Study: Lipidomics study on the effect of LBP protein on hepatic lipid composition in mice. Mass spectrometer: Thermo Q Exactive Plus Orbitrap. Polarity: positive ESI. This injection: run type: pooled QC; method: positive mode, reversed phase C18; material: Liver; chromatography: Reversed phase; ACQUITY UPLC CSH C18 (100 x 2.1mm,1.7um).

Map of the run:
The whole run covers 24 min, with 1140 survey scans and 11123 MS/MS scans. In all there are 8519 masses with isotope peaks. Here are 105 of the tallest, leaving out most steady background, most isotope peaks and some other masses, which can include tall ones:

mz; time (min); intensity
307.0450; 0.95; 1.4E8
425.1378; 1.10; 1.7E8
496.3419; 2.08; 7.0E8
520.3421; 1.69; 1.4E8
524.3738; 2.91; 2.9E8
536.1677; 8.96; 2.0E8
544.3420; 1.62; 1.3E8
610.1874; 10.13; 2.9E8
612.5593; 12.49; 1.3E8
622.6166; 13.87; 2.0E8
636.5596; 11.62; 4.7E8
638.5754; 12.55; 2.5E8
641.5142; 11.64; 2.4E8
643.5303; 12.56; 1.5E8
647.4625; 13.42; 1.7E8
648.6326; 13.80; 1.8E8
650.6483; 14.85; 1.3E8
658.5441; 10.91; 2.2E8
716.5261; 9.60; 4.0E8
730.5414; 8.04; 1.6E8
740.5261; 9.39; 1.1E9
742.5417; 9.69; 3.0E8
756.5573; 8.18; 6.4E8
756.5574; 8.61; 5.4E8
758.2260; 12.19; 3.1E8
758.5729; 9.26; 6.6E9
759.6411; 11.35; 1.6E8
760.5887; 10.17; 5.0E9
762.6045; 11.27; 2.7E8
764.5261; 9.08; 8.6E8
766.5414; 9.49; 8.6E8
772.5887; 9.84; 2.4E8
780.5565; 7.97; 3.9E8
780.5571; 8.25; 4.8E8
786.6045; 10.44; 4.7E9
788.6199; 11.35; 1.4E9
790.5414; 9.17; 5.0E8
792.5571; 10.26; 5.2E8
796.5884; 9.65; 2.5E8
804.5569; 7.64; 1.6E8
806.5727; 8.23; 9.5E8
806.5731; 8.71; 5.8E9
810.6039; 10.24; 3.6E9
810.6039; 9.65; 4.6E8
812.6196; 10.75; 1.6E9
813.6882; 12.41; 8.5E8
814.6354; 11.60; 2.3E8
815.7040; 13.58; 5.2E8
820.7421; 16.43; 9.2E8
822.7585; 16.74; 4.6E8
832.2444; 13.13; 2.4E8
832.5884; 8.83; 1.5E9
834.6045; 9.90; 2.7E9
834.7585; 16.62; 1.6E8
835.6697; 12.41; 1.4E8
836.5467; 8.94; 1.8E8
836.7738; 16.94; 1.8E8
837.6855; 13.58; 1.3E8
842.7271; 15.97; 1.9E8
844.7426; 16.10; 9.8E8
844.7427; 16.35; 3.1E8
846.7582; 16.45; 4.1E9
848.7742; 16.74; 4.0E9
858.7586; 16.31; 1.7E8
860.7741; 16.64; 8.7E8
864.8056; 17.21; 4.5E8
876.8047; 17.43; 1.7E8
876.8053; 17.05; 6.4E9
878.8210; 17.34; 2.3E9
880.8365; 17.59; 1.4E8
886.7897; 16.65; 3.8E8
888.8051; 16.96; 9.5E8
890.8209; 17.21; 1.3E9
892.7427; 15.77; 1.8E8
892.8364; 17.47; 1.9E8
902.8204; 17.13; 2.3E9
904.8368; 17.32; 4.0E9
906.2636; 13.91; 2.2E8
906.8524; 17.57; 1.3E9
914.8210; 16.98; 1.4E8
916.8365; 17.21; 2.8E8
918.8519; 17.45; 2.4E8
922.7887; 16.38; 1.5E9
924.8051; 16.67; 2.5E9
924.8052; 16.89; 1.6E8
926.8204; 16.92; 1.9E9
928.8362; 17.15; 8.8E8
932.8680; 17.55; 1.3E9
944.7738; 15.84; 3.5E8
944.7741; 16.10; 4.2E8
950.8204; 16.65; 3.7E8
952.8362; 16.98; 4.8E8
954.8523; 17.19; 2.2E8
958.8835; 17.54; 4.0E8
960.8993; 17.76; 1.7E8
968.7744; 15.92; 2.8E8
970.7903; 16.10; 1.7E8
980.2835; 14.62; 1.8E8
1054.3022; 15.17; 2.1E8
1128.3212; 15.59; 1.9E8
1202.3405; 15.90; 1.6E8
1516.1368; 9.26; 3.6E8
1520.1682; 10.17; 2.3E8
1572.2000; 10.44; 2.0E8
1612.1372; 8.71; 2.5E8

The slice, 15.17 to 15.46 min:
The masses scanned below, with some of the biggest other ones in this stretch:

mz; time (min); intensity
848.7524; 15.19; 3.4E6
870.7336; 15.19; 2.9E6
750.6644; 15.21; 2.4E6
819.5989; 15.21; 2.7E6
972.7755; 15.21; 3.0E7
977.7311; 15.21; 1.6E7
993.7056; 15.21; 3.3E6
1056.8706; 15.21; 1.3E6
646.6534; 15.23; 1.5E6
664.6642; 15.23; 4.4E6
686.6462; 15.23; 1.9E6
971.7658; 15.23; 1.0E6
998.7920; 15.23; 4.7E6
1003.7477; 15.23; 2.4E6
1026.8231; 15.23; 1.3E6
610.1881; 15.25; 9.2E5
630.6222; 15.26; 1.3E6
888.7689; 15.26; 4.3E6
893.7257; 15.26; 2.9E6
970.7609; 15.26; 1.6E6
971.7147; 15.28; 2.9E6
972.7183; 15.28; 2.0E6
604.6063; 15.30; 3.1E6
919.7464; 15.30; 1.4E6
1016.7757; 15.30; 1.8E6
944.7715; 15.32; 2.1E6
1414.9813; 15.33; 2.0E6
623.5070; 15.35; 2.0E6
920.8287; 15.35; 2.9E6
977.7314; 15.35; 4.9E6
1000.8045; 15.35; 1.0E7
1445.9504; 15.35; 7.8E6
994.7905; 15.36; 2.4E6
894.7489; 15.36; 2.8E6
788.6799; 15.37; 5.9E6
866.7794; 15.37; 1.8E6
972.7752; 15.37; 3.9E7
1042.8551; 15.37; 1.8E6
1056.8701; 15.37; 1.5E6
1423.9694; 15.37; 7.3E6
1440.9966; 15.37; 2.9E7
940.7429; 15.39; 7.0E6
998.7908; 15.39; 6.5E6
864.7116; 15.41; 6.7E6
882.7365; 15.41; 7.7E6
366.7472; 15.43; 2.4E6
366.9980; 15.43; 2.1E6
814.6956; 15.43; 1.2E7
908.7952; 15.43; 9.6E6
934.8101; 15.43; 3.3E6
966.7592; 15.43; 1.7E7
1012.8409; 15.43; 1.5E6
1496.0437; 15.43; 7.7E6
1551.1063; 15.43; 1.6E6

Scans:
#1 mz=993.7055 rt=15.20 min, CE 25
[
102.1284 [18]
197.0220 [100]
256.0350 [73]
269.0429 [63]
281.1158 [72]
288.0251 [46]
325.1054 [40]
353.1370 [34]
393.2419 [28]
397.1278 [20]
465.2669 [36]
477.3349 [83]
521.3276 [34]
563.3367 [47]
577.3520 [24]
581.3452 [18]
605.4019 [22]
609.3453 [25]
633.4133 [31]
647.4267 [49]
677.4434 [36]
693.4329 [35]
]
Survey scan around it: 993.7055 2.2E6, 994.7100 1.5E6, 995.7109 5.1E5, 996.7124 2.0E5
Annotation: Fragments with one fitting formula: 102.1284 C6H16N+. Formula: undetermined. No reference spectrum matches.

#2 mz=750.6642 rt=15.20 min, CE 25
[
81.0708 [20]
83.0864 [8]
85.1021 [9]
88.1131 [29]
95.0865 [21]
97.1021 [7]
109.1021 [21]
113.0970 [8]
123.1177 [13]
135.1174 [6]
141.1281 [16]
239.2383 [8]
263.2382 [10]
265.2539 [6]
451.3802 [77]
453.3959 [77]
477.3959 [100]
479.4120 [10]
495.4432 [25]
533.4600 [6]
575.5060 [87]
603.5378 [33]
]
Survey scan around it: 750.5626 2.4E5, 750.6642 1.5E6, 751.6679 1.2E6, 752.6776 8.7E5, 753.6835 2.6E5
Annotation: The ion is C46H88NO6+. Confidence 1.00. Class: Glycerolipids.
Annotated peaks: 603.5378 C39H71O4+; 575.5060 C37H67O4+; 533.4600 C34H61O4+; 495.4432 C31H59O4+; 479.4120 C30H55O4+; 453.3959 C28H53O4+; 451.3802 C28H51O4+; 265.2539 C18H33O+; 263.2382 C18H31O+; 239.2383 C16H31O+; 141.1281 C9H17O+; 135.1174 C10H15+; 123.1177 C9H15+; 113.0970 C7H13O+; 109.1021 C8H13+; 97.1021 C7H13+; 95.0865 C7H11+; 85.1021 C6H13+; 83.0864 C6H11+; 81.0708 C6H9+

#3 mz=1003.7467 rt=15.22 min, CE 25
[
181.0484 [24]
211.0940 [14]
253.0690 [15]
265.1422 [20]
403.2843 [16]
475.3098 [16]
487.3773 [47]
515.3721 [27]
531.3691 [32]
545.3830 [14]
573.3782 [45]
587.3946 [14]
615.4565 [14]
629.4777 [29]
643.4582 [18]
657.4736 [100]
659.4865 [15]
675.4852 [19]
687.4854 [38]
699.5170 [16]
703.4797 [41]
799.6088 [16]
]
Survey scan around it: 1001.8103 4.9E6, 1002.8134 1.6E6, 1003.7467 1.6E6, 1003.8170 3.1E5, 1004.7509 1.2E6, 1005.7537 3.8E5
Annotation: Formula: undetermined. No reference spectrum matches.

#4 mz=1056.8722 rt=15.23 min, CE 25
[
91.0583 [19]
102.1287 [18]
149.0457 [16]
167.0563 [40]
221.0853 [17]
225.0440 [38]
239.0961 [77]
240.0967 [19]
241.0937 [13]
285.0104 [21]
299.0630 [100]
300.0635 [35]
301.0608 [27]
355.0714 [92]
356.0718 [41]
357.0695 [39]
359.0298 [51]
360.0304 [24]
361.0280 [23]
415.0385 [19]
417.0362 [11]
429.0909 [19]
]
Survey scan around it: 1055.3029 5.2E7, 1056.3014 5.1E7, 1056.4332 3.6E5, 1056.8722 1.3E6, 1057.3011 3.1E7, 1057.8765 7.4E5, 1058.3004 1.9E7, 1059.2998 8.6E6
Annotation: Reads as siloxane background ion. Confidence 0.95. The spectrum may be mixed.

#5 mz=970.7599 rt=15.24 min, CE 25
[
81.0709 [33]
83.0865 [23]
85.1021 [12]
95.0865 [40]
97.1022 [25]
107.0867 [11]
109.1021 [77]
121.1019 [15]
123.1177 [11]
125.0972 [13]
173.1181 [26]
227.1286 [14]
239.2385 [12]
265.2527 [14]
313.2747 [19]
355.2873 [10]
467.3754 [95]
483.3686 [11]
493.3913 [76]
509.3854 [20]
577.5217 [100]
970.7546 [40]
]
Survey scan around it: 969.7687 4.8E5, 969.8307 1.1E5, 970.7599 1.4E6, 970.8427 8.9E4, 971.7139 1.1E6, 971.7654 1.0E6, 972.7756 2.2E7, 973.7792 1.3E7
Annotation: Fragments with one fitting formula: 125.0972 C8H13O+, 123.1177 C9H15+, 121.1019 C9H13+, 109.1021 C8H13+, 107.0867 C8H11+, 97.1022 C7H13+, 95.0865 C7H11+, 85.1021 C6H13+, 83.0865 C6H11+, 81.0709 C6H9+. Formula: undetermined. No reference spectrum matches.

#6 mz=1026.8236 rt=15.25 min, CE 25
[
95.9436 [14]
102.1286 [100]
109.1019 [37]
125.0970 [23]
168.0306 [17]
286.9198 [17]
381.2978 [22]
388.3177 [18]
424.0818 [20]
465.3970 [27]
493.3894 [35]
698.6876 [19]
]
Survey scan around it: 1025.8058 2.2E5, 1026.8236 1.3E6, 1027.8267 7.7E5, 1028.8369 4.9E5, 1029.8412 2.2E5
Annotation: Fragments with one fitting formula: 125.0970 C8H13O+, 109.1019 C8H13+, 102.1286 C6H16N+. Formula: undetermined. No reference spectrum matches.

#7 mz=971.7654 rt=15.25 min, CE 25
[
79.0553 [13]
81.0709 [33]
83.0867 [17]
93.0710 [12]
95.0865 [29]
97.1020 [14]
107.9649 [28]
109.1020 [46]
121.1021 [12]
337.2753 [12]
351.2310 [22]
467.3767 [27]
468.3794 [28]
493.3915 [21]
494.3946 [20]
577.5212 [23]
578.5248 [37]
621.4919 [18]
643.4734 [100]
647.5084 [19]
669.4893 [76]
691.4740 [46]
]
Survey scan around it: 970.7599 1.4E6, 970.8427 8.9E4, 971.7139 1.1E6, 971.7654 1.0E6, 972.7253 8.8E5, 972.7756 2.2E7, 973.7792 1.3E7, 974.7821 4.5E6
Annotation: Fragments with one fitting formula: 121.1021 C9H13+, 109.1020 C8H13+, 97.1020 C7H13+, 95.0865 C7H11+, 93.0710 C7H9+, 83.0867 C6H11+, 81.0709 C6H9+, 79.0553 C6H7+. Formula: undetermined. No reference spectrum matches. The spectrum may be mixed.

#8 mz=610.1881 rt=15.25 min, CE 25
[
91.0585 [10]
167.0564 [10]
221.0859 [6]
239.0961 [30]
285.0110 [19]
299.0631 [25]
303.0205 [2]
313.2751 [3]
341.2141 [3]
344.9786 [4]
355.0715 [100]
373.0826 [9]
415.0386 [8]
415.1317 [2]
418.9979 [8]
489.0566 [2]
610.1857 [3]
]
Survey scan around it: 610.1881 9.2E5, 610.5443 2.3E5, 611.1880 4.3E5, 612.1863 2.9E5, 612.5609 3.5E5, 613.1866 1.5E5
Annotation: Reads as siloxane background ion. Confidence 0.95.

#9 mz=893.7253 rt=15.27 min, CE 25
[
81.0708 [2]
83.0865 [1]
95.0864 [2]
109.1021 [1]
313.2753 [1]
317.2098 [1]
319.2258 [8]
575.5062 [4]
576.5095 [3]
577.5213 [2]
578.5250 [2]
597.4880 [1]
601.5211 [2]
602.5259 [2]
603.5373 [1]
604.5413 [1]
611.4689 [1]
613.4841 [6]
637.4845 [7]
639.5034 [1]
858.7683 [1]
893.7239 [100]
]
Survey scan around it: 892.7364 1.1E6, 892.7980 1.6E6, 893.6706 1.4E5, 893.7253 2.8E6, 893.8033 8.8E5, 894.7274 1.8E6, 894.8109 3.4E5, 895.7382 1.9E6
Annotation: Best ion formula, uncertain: C55H98NaO7+.
Annotated peaks: 893.7239 C55H98NaO7+ (precursor); 637.4845 C39H66NaO5+; 613.4841 C37H66NaO5+; 611.4689 C37H64NaO5+; 601.5211 C37H70NaO4+; 597.4880 C37H66NaO4+; 577.5213 C35H70NaO4+; 319.2258 C18H32NaO3+; 313.2753 C19H37O3+; 109.1021 C8H13+; 95.0864 C7H11+; 83.0865 C6H11+; 81.0708 C6H9+

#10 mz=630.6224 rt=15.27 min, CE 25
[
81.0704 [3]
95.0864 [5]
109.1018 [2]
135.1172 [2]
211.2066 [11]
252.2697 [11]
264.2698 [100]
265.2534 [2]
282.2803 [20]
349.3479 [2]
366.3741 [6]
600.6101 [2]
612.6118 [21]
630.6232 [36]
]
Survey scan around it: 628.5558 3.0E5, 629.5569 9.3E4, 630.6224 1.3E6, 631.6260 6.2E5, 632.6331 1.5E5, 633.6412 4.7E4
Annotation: Fragments are those of a ceramide. Mass fits Cer 18:1;O2/24:1, C42H81NO3, as [M+H-H2O]+.
Annotated peaks: 630.6232 C42H80NO2+ (precursor); 612.6118 C42H78NO+ (H2O lost); 264.2698 C18H34N+; 252.2697 C17H34N+; 211.2066 C14H27O+; 95.0864 C7H11+

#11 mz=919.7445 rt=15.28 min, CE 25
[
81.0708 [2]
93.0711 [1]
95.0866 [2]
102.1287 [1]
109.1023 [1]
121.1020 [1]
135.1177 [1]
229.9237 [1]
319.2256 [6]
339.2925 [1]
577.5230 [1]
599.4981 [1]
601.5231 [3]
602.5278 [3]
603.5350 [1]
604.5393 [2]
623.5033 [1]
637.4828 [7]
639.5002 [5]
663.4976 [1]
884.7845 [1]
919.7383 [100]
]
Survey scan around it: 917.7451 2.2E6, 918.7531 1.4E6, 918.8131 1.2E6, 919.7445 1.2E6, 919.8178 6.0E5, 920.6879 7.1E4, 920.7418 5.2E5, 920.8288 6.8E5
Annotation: Fragments with one fitting formula: 135.1177 C10H15+, 121.1020 C9H13+, 109.1023 C8H13+, 102.1287 C6H16N+, 95.0866 C7H11+, 93.0711 C7H9+, 81.0708 C6H9+. Formula: undetermined. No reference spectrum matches.

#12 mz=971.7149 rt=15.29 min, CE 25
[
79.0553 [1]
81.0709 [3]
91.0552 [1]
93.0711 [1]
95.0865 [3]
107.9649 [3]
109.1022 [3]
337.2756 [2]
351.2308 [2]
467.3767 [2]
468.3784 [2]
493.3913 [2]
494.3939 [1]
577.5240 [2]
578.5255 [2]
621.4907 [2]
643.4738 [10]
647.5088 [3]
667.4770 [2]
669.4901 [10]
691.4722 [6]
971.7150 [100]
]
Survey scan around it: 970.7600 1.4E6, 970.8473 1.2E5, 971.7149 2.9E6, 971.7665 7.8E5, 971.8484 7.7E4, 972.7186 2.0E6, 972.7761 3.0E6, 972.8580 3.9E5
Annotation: Best ion formula, uncertain: C63H96NaO6+.
Annotated peaks: 971.7150 C63H96NaO6+ (precursor); 669.4901 C43H66NaO4+; 643.4738 C41H64NaO4+; 109.1022 C8H13+; 95.0865 C7H11+; 93.0711 C7H9+; 91.0552 C7H7+; 81.0709 C6H9+; 79.0553 C6H7+

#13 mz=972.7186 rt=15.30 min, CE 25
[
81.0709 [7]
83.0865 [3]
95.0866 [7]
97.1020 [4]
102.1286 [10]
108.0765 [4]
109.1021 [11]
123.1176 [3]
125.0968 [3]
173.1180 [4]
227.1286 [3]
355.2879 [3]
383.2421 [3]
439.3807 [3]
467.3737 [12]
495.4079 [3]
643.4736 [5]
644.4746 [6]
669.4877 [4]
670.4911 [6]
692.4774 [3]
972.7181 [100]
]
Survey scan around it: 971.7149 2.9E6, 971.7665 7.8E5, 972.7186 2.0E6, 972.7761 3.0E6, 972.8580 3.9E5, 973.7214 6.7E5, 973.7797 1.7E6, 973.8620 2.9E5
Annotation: Best ion formula, uncertain: C63H96NaO6+. The spectrum may be mixed.

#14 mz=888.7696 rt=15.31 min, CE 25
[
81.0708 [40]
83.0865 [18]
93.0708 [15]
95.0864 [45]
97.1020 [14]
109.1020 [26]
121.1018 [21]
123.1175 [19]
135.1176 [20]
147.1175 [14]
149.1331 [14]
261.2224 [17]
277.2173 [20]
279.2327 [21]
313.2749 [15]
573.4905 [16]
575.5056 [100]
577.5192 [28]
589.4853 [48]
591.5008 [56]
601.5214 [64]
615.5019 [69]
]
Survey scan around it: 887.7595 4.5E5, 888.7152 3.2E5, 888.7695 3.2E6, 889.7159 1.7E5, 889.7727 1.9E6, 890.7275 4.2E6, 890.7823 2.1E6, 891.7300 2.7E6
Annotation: The ion is C55H102NO7+. Confidence 0.98. Class: Glycerolipids.
Annotated peaks: 615.5019 C39H67O5+; 589.4853 C37H65O5+; 573.4905 C37H65O4+; 261.2224 C18H29O+; 149.1331 C11H17+; 147.1175 C11H15+; 135.1176 C10H15+; 123.1175 C9H15+; 121.1018 C9H13+; 109.1020 C8H13+; 97.1020 C7H13+; 95.0864 C7H11+; 93.0708 C7H9+; 83.0865 C6H11+; 81.0708 C6H9+

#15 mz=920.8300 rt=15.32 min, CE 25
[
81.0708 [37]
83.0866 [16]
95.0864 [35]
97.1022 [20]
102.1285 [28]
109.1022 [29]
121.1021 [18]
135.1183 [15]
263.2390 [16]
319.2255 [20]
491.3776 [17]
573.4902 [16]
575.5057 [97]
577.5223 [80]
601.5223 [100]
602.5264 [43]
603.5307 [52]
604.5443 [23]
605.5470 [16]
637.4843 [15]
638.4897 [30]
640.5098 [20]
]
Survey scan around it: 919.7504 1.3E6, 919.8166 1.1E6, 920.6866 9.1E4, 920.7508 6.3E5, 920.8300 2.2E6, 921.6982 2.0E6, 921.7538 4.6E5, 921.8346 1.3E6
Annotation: Fragments with one fitting formula: 135.1183 C10H15+, 121.1021 C9H13+, 109.1022 C8H13+, 102.1285 C6H16N+, 97.1022 C7H13+, 95.0864 C7H11+, 83.0866 C6H11+, 81.0708 C6H9+. Formula: undetermined. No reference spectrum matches.

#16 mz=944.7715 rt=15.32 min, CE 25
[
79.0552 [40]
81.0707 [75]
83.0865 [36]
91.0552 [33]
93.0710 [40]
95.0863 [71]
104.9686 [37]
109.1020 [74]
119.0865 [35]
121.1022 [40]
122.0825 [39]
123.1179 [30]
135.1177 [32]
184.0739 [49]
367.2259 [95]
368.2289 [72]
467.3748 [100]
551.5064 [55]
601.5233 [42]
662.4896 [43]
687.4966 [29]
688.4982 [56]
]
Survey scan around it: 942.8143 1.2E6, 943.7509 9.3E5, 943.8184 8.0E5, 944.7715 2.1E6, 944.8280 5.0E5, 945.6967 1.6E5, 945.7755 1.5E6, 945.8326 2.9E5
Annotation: Fragments with one fitting formula: 135.1177 C10H15+, 123.1179 C9H15+, 122.0825 C4H12NO3+, 121.1022 C9H13+, 119.0865 C9H11+, 109.1020 C8H13+, 95.0863 C7H11+, 93.0710 C7H9+, 91.0552 C7H7+, 83.0865 C6H11+, 81.0707 C6H9+, 79.0552 C6H7+. Possible markers: 91.0552 (benzyl or tropylium). Formula: undetermined. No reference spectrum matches.

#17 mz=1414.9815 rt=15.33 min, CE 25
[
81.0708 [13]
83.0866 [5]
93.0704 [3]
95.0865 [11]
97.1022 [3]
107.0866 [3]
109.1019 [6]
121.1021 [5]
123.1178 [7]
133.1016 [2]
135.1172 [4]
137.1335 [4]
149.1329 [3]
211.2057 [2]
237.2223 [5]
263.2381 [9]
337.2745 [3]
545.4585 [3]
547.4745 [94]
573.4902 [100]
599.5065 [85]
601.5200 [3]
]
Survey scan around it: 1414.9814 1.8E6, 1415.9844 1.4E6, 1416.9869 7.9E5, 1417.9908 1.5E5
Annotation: Best ion formula, uncertain: C77H142NO17P2+. Some main peaks are unassigned, so the spectrum may be mixed.

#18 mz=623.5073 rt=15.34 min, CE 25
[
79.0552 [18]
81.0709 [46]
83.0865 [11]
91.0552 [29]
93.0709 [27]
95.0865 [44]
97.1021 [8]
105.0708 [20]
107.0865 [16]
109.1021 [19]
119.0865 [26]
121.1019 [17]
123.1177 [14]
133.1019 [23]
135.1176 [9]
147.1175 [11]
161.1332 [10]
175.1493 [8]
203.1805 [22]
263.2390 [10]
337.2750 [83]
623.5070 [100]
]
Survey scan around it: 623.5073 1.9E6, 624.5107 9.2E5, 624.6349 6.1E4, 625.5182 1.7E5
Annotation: The ion is C41H67O4+. Confidence 0.93. Class: Glycerolipids.
Annotated peaks: 623.5070 C41H67O4+ (precursor); 263.2390 C18H31O+; 203.1805 C15H23+; 175.1493 C13H19+; 161.1332 C12H17+; 147.1175 C11H15+; 135.1176 C10H15+; 133.1019 C10H13+; 123.1177 C9H15+; 121.1019 C9H13+; 119.0865 C9H11+; 109.1021 C8H13+; 107.0865 C8H11+; 105.0708 C8H9+; 97.1021 C7H13+; 95.0865 C7H11+; 93.0709 C7H9+; 91.0552 C7H7+; 83.0865 C6H11+; 81.0709 C6H9+; 79.0552 C6H7+

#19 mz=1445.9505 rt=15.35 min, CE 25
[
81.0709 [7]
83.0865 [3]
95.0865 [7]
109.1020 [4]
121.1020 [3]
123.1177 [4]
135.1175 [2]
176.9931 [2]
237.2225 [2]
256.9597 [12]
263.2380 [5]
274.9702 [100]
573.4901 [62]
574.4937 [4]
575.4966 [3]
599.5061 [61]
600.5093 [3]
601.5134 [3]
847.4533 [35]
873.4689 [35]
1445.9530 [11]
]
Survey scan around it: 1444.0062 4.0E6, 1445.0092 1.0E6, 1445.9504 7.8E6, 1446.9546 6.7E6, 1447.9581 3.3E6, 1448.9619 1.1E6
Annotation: Ion C79H140NaO17P2+, likely [M+Na]+ of C79H140O17P2; structure open. Some main peaks are unassigned, so the spectrum may be mixed.

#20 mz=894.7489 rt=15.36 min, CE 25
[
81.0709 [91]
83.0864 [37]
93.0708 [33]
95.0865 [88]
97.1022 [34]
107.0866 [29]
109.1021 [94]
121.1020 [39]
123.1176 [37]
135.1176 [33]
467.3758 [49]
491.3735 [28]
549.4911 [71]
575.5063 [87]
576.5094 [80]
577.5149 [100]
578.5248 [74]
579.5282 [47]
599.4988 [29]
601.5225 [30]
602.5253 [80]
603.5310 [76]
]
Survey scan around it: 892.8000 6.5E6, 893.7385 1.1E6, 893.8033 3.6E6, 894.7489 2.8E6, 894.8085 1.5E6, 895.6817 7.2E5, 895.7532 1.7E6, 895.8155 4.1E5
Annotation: The ion is C57H98NO6+. Confidence 0.90. Class: Glycerolipids. The selected precursor is its M+2 isotope peak.

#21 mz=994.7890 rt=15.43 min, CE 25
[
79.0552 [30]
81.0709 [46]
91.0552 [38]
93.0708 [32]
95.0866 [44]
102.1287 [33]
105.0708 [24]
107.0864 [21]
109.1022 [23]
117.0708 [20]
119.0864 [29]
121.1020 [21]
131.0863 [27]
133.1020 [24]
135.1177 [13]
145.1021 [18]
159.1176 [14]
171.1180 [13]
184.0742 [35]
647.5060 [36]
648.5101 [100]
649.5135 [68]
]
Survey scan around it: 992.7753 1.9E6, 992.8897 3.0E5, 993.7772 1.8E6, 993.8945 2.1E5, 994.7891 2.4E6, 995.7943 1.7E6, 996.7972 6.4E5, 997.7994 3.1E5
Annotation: The ion is best explained as C65H104NO6+.
Annotated peaks: 649.5135 C42H67NO4+•; 171.1180 C13H15+; 159.1176 C12H15+; 145.1021 C11H13+; 135.1177 C10H15+; 133.1020 C10H13+; 131.0863 C10H11+; 121.1020 C9H13+; 119.0864 C9H11+; 117.0708 C9H9+; 109.1022 C8H13+; 107.0864 C8H11+; 105.0708 C8H9+; 102.1287 C6H16N+; 95.0866 C7H11+; 93.0708 C7H9+; 91.0552 C7H7+; 81.0709 C6H9+; 79.0552 C6H7+

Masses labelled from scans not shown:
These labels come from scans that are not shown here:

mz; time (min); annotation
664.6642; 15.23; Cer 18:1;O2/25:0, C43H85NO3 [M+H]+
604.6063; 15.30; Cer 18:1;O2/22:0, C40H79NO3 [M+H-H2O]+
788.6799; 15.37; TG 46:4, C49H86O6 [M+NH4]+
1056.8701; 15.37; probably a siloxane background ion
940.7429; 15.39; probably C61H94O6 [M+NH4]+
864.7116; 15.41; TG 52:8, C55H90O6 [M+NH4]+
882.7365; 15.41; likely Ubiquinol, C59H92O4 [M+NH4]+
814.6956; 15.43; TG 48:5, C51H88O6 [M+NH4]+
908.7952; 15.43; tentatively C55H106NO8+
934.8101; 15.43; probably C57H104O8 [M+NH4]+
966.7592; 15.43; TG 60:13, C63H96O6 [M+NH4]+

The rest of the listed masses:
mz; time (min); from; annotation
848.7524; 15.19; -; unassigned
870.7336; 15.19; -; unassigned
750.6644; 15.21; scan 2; C46H88NO6+
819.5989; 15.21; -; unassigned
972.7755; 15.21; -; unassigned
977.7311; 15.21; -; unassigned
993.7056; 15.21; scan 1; unassigned
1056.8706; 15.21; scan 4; probably a siloxane background ion
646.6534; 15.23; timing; probably [M+H-H2O]+ of the molecule that gives 664.6642 (Cer 18:1;O2/25:0)
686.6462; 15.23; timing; probably [M+Na]+ of the molecule that gives 664.6642 (Cer 18:1;O2/25:0)
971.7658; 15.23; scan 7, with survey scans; probably an isotope peak of 970.7609
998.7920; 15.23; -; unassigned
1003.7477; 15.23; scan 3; unassigned
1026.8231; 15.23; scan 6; unassigned
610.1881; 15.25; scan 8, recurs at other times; probably a siloxane background ion (perhaps background, or a peak's tail)
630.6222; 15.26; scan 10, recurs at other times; Cer 18:1;O2/24:1, C42H81NO3 [M+H-H2O]+ (perhaps background, or a peak's tail)
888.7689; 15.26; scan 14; C55H102NO7+
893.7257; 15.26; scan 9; tentatively C55H98NaO7+
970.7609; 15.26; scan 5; unassigned
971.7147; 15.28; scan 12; tentatively C63H96NaO6+
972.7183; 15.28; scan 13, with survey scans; probably an isotope peak of 971.7147
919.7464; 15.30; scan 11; unassigned
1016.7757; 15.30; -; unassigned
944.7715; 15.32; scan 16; unassigned
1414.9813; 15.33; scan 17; tentatively C77H142NO17P2+ (the spectrum may be mixed)
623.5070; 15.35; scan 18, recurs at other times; C41H67O4+ (perhaps background, or a peak's tail)
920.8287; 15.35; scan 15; unassigned
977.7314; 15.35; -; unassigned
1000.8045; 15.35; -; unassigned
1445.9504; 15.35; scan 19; probably C79H140O17P2 [M+Na]+ (the spectrum may be mixed)
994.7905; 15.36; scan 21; C65H104NO6+
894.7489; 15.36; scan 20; perhaps an isotope peak of C57H98NO6+
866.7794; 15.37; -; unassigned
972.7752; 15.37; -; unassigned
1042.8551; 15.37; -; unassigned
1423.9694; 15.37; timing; probably [M+H]+ of the molecule that gives 1445.9504 (C79H140O17P2)
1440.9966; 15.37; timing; probably [M+NH4]+ of the molecule that gives 1445.9504 (C79H140O17P2)
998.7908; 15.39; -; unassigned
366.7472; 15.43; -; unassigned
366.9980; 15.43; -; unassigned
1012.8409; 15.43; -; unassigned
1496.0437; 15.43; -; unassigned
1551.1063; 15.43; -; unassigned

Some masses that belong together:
- At 15.23 min, 3 masses probably come from one molecule, Cer 18:1;O2/25:0 (C43H85NO3): 664.6642 [M+H]+, 686.6462 [M+Na]+ and 646.6534 [M+H-H2O]+.
- At 15.35 min, 3 masses probably come from one molecule, C79H140O17P2: 1445.9504 [M+Na]+, 1423.9694 [M+H]+ and 1440.9966 [M+NH4]+.